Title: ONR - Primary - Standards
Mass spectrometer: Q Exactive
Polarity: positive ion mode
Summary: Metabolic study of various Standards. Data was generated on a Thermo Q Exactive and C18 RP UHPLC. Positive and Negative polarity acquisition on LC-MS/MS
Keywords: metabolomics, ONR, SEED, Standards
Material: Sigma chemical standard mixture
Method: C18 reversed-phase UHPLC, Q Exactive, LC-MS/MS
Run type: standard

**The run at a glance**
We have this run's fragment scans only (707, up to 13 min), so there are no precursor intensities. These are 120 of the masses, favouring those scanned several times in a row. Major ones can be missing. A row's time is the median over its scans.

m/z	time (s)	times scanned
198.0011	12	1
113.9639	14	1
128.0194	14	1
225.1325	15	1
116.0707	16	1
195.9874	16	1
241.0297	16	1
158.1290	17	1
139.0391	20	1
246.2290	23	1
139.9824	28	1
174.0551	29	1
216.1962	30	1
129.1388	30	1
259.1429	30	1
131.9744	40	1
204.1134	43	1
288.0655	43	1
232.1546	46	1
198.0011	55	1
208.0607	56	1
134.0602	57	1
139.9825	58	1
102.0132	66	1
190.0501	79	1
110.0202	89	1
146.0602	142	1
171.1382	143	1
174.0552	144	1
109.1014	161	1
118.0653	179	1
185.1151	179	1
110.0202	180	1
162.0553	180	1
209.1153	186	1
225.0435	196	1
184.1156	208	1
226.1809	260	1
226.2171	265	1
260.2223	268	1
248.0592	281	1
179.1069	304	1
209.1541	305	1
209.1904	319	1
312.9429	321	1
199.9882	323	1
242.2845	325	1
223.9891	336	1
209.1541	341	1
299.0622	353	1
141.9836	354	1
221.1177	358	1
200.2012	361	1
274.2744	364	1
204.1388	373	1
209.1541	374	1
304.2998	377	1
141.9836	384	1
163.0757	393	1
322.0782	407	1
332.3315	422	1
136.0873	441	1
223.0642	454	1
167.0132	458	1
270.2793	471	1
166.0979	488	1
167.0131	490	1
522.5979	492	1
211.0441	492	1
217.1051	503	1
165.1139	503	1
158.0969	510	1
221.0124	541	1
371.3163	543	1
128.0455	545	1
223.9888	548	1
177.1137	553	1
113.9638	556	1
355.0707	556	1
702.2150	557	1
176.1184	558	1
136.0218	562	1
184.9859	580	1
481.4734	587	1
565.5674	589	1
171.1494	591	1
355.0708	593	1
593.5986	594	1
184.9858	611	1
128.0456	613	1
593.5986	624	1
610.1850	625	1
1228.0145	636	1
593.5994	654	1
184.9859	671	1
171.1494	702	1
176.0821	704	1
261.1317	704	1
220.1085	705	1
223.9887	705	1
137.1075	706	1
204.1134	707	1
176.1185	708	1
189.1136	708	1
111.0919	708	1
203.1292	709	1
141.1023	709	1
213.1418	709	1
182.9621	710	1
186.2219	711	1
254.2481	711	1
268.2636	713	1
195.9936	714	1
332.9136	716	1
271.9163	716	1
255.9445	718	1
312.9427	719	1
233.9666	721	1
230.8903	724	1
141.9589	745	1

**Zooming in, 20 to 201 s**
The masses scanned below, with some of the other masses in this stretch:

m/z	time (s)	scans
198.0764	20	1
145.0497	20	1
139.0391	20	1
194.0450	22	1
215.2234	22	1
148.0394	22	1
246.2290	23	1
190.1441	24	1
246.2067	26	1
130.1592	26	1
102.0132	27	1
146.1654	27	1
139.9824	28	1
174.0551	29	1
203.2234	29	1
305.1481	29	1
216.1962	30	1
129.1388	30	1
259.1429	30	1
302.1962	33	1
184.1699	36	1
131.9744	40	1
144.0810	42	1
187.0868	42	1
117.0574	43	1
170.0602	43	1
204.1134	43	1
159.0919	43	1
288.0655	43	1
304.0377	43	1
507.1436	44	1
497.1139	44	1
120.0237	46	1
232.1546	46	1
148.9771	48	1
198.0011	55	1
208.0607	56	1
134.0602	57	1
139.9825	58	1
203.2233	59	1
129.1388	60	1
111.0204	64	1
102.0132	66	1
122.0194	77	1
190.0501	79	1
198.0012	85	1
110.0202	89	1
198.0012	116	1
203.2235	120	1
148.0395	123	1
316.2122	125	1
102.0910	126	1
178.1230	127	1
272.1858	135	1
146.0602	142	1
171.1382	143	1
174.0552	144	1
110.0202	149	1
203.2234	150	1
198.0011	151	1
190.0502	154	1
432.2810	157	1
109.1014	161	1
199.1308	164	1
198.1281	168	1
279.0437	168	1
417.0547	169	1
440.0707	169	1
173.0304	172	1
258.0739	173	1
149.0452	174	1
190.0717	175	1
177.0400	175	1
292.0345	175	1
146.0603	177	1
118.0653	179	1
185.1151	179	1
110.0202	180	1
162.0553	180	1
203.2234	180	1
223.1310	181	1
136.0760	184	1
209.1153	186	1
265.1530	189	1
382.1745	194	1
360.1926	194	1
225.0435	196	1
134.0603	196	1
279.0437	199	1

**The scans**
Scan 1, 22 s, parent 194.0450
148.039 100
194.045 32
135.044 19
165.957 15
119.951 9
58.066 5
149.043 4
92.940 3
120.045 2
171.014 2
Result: Likely formula C9H7NO4 ([M+H]+, ion C9H8NO4+).
Ranked candidates for C9H7NO4 [M+H]+:
Dopachrome, O=C1C=C2CC(C(=O)O)NC2=CC1=O (0.39)
something else (0.61)
Annotated peaks:
135.044 = C8H7O2+
148.039 = C8H6NO2+
194.045 = C9H8NO4+ (precursor)

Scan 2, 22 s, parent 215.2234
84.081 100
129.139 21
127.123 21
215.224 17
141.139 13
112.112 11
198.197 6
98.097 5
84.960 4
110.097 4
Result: Likely formula C11H26N4 ([M+H]+, ion C11H27N4+). Class: Organonitrogen compounds.
Ranked candidates for C11H26N4 [M+H]+:
C=NCCCNCCCCNCCCN (0.23)
1,4,8,12-tetrazacyclopentadecane, C1CNCCCNCCNCCCNC1 (0.06)
1,4,7,11-tetrazacyclopentadecane, C1CCNCCNCCNCCCNC1 (0.04)
something else (0.67)
Annotated peaks:
84.081 = C5H10N+
98.097 = C6H12N+
110.097 = C7H12N+
112.112 = C7H14N+
127.123 = C7H15N2+
129.139 = C7H17N2+
141.139 = C8H17N2+
198.197 = C11H24N3+
215.224 = C11H27N4+ (precursor)

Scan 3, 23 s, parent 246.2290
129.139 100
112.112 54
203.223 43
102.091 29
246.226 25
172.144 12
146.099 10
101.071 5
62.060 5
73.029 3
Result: Ion formula probably C11H28N5O+.
Ranked candidates for C11H27N5O [M+H]+:
3-[4-(3-aminopropylamino)butylamino]propylurea, NCCCNCCCCNCCCNC(N)=O (in silico) (0.14)
something else (0.86)
Annotated peaks:
62.060 = C2H8NO+
101.071 = C4H9N2O+
102.091 = C5H12NO+
112.112 = C7H14N+
129.139 = C7H17N2+
172.144 = C8H18N3O+
203.223 = C10H27N4+

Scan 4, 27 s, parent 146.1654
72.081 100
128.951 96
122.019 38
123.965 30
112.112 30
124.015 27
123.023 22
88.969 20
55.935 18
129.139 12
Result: [M+H]+ of C7H19N3; probably spermidine, NCCCCNCCCN or a near isomer. Much of the strong signal is not assigned to this ion.

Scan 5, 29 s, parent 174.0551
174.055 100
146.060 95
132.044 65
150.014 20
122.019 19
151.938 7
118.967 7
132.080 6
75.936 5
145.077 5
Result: Composition C10H8NO2+; not identified further. This scan alone may not settle the call.
Annotated peaks:
132.044 = C8H6NO+
146.060 = C9H8NO+
174.055 = C10H8NO2+ (precursor)

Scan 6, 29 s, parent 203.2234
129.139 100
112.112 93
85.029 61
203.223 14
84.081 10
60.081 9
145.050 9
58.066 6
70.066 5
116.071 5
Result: C10H26N4, seen as [M+H]+; assigned to Spermine, NCCCNCCCCNCCCN. Much of the strong signal is not assigned to this ion.

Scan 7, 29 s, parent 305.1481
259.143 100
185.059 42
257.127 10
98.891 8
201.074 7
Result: Ion formula probably C14H22N2NaO4+.
Annotated peaks:
257.127 = C13H18N2NaO2+
259.143 = C13H20N2NaO2+

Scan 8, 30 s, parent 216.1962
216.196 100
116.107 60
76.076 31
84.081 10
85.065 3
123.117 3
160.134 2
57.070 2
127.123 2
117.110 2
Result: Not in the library, but it fragments like 4-Hydroxy-1-(2-hydroxyethyl)-2,2,6,6-tetramethylpiperidine (CC1(C)CC(O)CC(C)(C)N1CCO) offset by +14.0157 = +CH2. Likely C12H25NO2, observed as [M+H]+. Most simply one more CH2 (methylated form or homolog), position undetermined. The link is tentative.
Annotated peaks:
57.070 = C4H9+
76.076 = C3H10NO+
84.081 = C5H10N+
85.065 = C5H9O+
116.107 = C6H14NO+
123.117 = C9H15+
216.196 = C12H26NO2+ (precursor)

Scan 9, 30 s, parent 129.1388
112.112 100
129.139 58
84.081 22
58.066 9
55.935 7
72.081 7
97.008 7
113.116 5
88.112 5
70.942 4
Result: Appears at about the same time as scan 4, and together they fit one molecule, C7H19N3, as [M+H]+ there and [M+H-NH3]+ here. So this ion is probably C7H17N2+.
Annotated peaks:
58.066 = C3H8N+
72.081 = C4H10N+
84.081 = C5H10N+
88.112 = C5H14N+
112.112 = C7H14N+
129.139 = C7H17N2+ (precursor)

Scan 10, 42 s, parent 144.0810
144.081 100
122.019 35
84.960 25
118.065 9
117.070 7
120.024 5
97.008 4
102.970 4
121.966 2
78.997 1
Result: Ion formula probably C10H10N+. Possibly formed in the source.

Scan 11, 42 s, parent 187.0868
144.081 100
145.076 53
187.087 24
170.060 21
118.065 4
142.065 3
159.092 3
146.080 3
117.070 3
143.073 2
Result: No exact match. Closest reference: Indolelactic acid, O=C(O)C(O)Cc1c[nH]c2ccccc12 ([M+H-H2O]+ 188.0706), shifted by -0.9840 (+HN -O). Ion formula C11H11N2O+. The scaffold is a hypothesis.
Annotated peaks:
117.070 = C9H9+
118.065 = C8H8N+
142.065 = C10H8N+
144.081 = C10H10N+
145.076 = C9H9N2+
170.060 = C11H8NO+
187.087 = C11H11N2O+ (precursor)

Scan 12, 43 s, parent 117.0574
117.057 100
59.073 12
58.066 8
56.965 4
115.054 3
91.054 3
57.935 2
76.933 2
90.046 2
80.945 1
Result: Losses from the precursor: HCN to 90.046. No formula scored well. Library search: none.

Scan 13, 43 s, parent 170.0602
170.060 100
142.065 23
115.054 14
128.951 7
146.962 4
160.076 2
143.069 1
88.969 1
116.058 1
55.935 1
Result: Composition C11H8NO+; not identified further. Possibly formed in the source.
Annotated peaks:
115.054 = C9H7+
142.065 = C10H8N+
170.060 = C11H8NO+ (precursor)

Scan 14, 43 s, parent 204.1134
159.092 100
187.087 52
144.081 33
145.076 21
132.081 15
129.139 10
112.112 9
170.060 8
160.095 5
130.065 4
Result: C11H13N3O, seen as [M+H]+. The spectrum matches tryptophanamide, NC(=O)C(N)Cc1c[nH]c2ccccc12 (MSI level 2).
Annotated peaks:
130.065 = C9H8N+ indolylmethyl (quinolinium)
132.081 = C9H10N+ (*Cc1c[nH]c2ccccc12)
144.081 = C10H10N+
145.076 = C9H9N2+
159.092 = C10H11N2+ tryptophan immonium
187.087 = C11H11N2O+

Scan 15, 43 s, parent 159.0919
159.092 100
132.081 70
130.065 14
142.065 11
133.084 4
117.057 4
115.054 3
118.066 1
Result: Composition C10H11N2+; not identified further. Possibly formed in the source.
Annotated peaks:
130.065 = C9H8N+
132.081 = C9H10N+
142.065 = C10H8N+
159.092 = C10H11N2+ (precursor)

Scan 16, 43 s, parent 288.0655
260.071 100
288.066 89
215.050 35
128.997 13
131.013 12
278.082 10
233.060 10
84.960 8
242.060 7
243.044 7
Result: Losses from the precursor: CO to 260.071. Formula candidates: C18H10NO3+, score 0.19. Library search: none.

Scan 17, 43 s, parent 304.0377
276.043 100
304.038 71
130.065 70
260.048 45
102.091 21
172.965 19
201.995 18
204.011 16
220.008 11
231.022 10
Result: Ion formula probably C15H11ClNO4+.
Annotated peaks:
130.065 = C9H8N+
231.022 = C13H8ClO2+
260.048 = C14H11ClNO2+
276.043 = C14H11ClNO3+
304.038 = C15H11ClNO4+ (precursor)

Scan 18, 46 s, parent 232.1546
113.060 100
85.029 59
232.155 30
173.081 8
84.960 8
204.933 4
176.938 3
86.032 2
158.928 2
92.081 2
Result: Likely formula C11H22NO4 ([M]+, ion C11H22NO4+).
Ranked candidates for C11H22NO4 [M]+:
CCOC(=O)CC(C[N+](C)(C)C)OC(C)=O (in silico) (0.20)
something else (0.80)
Annotated peaks:
85.029 = C4H5O2+
113.060 = C6H9O2+
173.081 = C8H13O4+
232.155 = C11H22NO4+ (precursor)

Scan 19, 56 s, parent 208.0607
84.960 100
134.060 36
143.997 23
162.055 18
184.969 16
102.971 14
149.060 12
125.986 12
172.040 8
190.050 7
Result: Probably not a sample metabolite as such: calcium adduct ion, CaC4H14N3O4+.

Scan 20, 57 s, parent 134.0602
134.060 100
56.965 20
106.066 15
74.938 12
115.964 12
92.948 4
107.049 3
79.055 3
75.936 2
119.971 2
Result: Composition C8H8NO+; not identified further.

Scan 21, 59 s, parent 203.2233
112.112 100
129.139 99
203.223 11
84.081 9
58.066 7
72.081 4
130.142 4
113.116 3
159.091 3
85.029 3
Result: Composition C10H27N4+; not identified further.

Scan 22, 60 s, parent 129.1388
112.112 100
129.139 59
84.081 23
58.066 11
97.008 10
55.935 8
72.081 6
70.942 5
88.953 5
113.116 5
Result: Composition C7H17N2+; not identified further. Possibly formed in the source.
Annotated peaks:
58.066 = C3H8N+
72.081 = C4H10N+
84.081 = C5H10N+
112.112 = C7H14N+
129.139 = C7H17N2+ (precursor)

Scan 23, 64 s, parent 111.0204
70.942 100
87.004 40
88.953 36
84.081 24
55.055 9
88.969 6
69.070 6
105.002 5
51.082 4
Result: No formula scored well. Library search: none.

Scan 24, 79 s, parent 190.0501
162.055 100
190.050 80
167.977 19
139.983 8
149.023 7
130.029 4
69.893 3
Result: [M+H]+ of C10H7NO3; probably Kynurenic acid, O=C(O)c1cc(=O)c2ccccc2[nH]1 or a near isomer. Class: Quinolines and derivatives.
Ranked candidates for C10H7NO3 [M+H]+:
Kynurenic acid, O=C(O)c1cc(=O)c2ccccc2[nH]1 (0.38)
something else (0.62)
Annotated peaks:
149.023 = C8H5O3+
162.055 = C9H8NO2+
190.050 = C10H8NO3+ (precursor)

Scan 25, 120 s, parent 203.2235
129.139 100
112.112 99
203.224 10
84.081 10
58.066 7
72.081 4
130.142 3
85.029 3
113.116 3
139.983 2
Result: Likely formula C10H26N4 ([M+H]+, ion C10H27N4+). Class: Organonitrogen compounds.
Annotated peaks:
58.066 = C3H8N+
72.081 = C4H10N+
84.081 = C5H10N+
129.139 = C7H17N2+
203.224 = C10H27N4+ (precursor)

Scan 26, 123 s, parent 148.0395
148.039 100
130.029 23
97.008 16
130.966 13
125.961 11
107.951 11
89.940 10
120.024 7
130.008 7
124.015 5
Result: Likely formula C8H5NO2 ([M+H]+, ion C8H6NO2+).

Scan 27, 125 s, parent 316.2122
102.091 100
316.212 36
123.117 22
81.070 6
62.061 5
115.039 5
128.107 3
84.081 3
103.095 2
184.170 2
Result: Likely formula C16H29NO5 ([M+H]+, ion C16H30NO5+).
Ranked candidates for C16H29NO5 [M+H]+:
COC(=O)CCC(=O)OCCN1C(C)(C)CC(O)CC1(C)C (0.11)
CC1(C)CC(OC(=O)CCCC(=O)O)CC(C)(C)N1CCO (in silico) (0.03)
COC(=O)CCC(=O)OC1CC(C)(C)N(CCO)C(C)(C)C1 (in silico) (0.03)
something else (0.83)
Annotated peaks:
62.061 = C2H8NO+
81.070 = C6H9+
102.091 = C5H12NO+
115.039 = C5H7O3+
123.117 = C9H15+
316.212 = C16H30NO5+ (precursor)

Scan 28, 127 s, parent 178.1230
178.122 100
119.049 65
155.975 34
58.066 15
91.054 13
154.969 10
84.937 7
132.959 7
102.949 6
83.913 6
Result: Composition C11H16NO+; not identified further.
Ranked candidates for C11H16NO [M]+:
trimethyl(phenacyl)azanium, C[N+](C)(C)CC(=O)c1ccccc1 (0.23)
(3-formylphenyl)methyl-trimethylazanium, C[N+](C)(C)Cc1cccc(C=O)c1 (0.18)
(2-formylphenyl)methyl-trimethylazanium, C[N+](C)(C)Cc1ccccc1C=O (0.17)
(4-formylphenyl)methyl-trimethylazanium, C[N+](C)(C)Cc1ccc(C=O)cc1 (0.04)
something else (0.38)
Annotated peaks:
58.066 = C3H8N+
91.054 = C7H7+
119.049 = C8H7O+
178.122 = C11H16NO+ (precursor)

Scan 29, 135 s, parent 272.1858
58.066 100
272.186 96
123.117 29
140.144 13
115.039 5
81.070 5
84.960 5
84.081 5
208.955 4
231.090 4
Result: Likely formula C14H25NO4 ([M+H]+, ion C14H26NO4+).
Ranked candidates for C14H25NO4 [M+H]+:
COC(=O)CCC(=O)OC1CC(C)(C)NC(C)(C)C1 (0.25)
CC1(C)CC(OC(=O)CCCC(=O)O)CC(C)(C)N1 (0.23)
CC(CC(=O)OC1CC(C)(C)NC(C)(C)C1)C(=O)O (0.04)
something else (0.48)
Annotated peaks:
58.066 = C3H8N+
81.070 = C6H9+
84.081 = C5H10N+
115.039 = C5H7O3+
123.117 = C9H15+
140.144 = C9H18N+
272.186 = C14H26NO4+ (precursor)

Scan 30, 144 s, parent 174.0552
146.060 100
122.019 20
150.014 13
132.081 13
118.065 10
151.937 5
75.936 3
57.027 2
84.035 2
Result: Likely formula C10H7NO2 ([M+H]+, ion C10H8NO2+). This scan alone may not settle the call.
Ranked candidates for C10H7NO2 [M+H]+:
2-quinolinecarboxylic acid, O=C(O)c1ccc2ccccc2n1 (0.44)
something else (0.56)
Annotated peaks:
118.065 = C8H8N+
146.060 = C9H8NO+

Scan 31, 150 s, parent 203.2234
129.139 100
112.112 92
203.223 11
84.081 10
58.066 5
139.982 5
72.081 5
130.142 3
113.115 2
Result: Likely formula C10H26N4 ([M+H]+, ion C10H27N4+). Class: Organonitrogen compounds.
Annotated peaks:
58.066 = C3H8N+
72.081 = C4H10N+
84.081 = C5H10N+
129.139 = C7H17N2+
203.223 = C10H27N4+ (precursor)

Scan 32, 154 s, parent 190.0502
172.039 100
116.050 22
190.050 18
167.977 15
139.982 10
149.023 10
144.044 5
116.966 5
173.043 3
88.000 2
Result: Likely formula C10H7NO3 ([M+H]+, ion C10H8NO3+).
Annotated peaks:
116.050 = C8H6N+
144.044 = C9H6NO+
149.023 = C8H5O3+
172.039 = C10H6NO2+
190.050 = C10H8NO3+ (precursor)

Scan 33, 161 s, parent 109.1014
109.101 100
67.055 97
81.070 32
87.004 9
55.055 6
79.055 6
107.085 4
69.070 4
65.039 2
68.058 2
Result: Composition C8H13+; not identified further.
Annotated peaks:
55.055 = C4H7+
67.055 = C5H7+
79.055 = C6H7+
81.070 = C6H9+
109.101 = C8H13+ (precursor)

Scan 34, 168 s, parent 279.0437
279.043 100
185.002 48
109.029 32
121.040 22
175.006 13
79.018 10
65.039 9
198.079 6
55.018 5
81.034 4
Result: Likely metal adduct ion.

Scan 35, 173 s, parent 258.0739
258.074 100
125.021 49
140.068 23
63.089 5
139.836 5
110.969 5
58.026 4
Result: Ion formula probably C12H13NNaO4+.
Annotated peaks:
110.969 = C2NaO4+
125.021 = C4H6NaO3+
258.074 = C12H13NNaO4+ (precursor)

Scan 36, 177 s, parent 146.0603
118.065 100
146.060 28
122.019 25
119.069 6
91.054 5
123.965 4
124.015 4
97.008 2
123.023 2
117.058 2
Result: Composition C9H8NO+; not identified further. Class: Indoles and derivatives.
Annotated peaks:
91.054 = C7H7+
118.065 = C8H8N+
146.060 = C9H8NO+ (precursor)

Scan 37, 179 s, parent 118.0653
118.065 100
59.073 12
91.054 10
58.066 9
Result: Composition C8H8N+; not identified further.

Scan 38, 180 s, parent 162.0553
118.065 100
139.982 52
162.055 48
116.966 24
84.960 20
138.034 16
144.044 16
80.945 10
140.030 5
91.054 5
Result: Tentatively Indole-3-carboxylic acid, O=C(O)c1c[nH]c2ccccc12 or a related isomer (C9H7NO2, [M+H]+).

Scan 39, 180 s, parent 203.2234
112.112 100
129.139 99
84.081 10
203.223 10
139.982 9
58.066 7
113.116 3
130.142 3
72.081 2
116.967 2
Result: Composition C10H27N4+; not identified further. Class: Organonitrogen compounds.
Annotated peaks:
58.066 = C3H8N+
84.081 = C5H10N+
129.139 = C7H17N2+
203.223 = C10H27N4+ (precursor)

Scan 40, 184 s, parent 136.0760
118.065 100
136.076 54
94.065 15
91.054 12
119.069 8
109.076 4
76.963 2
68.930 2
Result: Composition C8H10NO+; not identified further.
Annotated peaks:
91.054 = C7H7+
94.065 = C6H8N+
118.065 = C8H8N+
136.076 = C8H10NO+ (precursor)

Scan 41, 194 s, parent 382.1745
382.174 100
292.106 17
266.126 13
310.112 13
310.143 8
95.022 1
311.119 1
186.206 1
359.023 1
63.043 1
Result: Likely formula C19H25N3O4 ([M+Na]+, ion C19H25N3NaO4+).
Annotated peaks:
95.022 = C2H4N2NaO+
266.126 = C14H17N3NaO+
292.106 = C15H15N3NaO2+
310.143 = C17H21NNaO3+
382.174 = C19H25N3NaO4+ (precursor)

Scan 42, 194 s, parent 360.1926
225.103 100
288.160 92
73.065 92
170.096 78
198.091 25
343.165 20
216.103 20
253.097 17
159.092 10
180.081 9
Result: Comes out with scan 41, and together they fit one molecule, C19H25N3O4, as [M+Na]+ there and [M+H]+ here. So this ion is probably C19H26N3O4+.
Annotated peaks:
73.065 = C4H9O+
159.092 = C10H11N2+
170.096 = C12H12N+
180.081 = C13H10N+
198.091 = C13H12NO+
216.103 = C13H14NO2+
225.103 = C14H13N2O+
288.160 = C17H22NO3+
343.165 = C19H23N2O4+

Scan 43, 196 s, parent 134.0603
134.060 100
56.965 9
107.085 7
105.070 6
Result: Ion formula probably C8H8NO+.

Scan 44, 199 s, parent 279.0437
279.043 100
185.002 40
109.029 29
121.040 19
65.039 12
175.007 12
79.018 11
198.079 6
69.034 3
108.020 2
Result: Likely metal adduct ion.

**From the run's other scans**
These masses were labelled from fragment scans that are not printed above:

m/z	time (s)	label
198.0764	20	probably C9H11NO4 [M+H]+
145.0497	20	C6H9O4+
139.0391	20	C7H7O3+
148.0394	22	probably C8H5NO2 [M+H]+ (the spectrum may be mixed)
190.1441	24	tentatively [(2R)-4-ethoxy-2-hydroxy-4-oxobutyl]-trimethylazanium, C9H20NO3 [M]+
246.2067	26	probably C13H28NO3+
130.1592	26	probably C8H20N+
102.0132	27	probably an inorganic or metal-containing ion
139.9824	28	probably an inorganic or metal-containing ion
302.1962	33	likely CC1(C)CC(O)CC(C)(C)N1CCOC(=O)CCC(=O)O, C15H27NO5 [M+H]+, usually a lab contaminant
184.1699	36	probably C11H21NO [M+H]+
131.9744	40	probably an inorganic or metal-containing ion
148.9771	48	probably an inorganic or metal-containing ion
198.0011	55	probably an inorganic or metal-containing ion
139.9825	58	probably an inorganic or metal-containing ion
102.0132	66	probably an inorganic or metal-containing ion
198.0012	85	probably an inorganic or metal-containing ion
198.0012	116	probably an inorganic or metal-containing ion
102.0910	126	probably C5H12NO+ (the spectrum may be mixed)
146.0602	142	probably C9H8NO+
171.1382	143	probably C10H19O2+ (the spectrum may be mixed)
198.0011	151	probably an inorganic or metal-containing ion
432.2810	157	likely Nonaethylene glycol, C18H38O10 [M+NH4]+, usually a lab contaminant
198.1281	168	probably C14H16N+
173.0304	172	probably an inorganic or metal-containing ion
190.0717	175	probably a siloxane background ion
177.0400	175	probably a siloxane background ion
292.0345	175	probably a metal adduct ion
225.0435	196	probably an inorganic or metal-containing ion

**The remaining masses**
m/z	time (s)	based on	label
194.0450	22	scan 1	probably C9H7NO4 [M+H]+
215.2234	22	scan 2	probably C11H26N4 [M+H]+
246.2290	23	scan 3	tentatively C11H28N5O+
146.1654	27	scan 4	likely spermidine or an isomer, C7H19N3 [M+H]+ (the spectrum may be mixed)
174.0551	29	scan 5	probably C10H8NO2+
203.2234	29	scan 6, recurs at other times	likely Spermine, C10H26N4 [M+H]+ (the spectrum may be mixed) (perhaps background, or a peak's tail)
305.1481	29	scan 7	tentatively C14H22N2NaO4+
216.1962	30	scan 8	probably C12H25NO2 [M+H]+
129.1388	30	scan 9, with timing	probably [M+H-NH3]+ of the molecule that gives 146.1654 (likely spermidine or an isomer)
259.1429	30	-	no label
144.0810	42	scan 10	tentatively C10H10N+
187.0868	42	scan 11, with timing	probably [M+H-NH3]+ of the molecule that gives 204.1134 (putatively tryptophanamide)
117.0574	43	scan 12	no label
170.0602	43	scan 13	C11H8NO+
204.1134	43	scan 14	putatively tryptophanamide, C11H13N3O [M+H]+
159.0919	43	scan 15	C10H11N2+
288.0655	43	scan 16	no label
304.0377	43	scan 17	tentatively C15H11ClNO4+
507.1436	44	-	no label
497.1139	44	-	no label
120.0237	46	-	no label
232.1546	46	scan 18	probably C11H22NO4 [M]+
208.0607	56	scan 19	probably a calcium adduct ion
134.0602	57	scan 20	probably C8H8NO+
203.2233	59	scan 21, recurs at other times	probably C10H27N4+ (perhaps background, or a peak's tail)
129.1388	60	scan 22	probably C7H17N2+
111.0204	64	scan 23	no label
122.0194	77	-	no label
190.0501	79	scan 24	likely Kynurenic acid or an isomer, C10H7NO3 [M+H]+
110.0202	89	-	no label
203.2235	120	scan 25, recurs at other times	probably C10H26N4 [M+H]+ (perhaps background, or a peak's tail)
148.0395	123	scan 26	probably C8H5NO2 [M+H]+
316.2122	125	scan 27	probably C16H29NO5 [M+H]+
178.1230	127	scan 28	C11H16NO+
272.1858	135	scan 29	probably C14H25NO4 [M+H]+
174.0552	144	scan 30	probably C10H7NO2 [M+H]+
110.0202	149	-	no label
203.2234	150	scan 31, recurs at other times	probably C10H26N4 [M+H]+ (perhaps background, or a peak's tail)
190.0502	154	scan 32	probably C10H7NO3 [M+H]+
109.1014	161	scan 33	C8H13+
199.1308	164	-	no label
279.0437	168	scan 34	probably a metal adduct ion
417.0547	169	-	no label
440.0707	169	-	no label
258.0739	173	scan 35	tentatively C12H13NNaO4+
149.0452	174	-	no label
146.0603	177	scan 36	C9H8NO+
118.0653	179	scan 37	probably C8H8N+
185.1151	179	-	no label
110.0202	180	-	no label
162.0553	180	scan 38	tentatively Indole-3-carboxylic acid or an isomer, C9H7NO2 [M+H]+
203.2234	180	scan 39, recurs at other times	C10H27N4+ (perhaps background, or a peak's tail)
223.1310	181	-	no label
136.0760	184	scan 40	C8H10NO+
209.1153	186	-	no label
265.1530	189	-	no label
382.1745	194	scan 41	probably C19H25N3O4 [M+Na]+
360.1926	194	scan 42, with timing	probably [M+H]+ of the molecule that gives 382.1745 (C19H25N3O4)
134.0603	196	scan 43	tentatively C8H8NO+
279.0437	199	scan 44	probably a metal adduct ion

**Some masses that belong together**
- At 27 s, 2 masses probably come from one molecule, likely spermidine or an isomer (C7H19N3): 146.1654 [M+H]+ and 129.1388 [M+H-NH3]+.
- At 43 s, 2 masses probably come from one molecule, putatively tryptophanamide (C11H13N3O): 204.1134 [M+H]+ and 187.0868 [M+H-NH3]+.
- At 194 s, 2 masses probably come from one molecule, C19H25N3O4: 382.1745 [M+Na]+ and 360.1926 [M+H]+.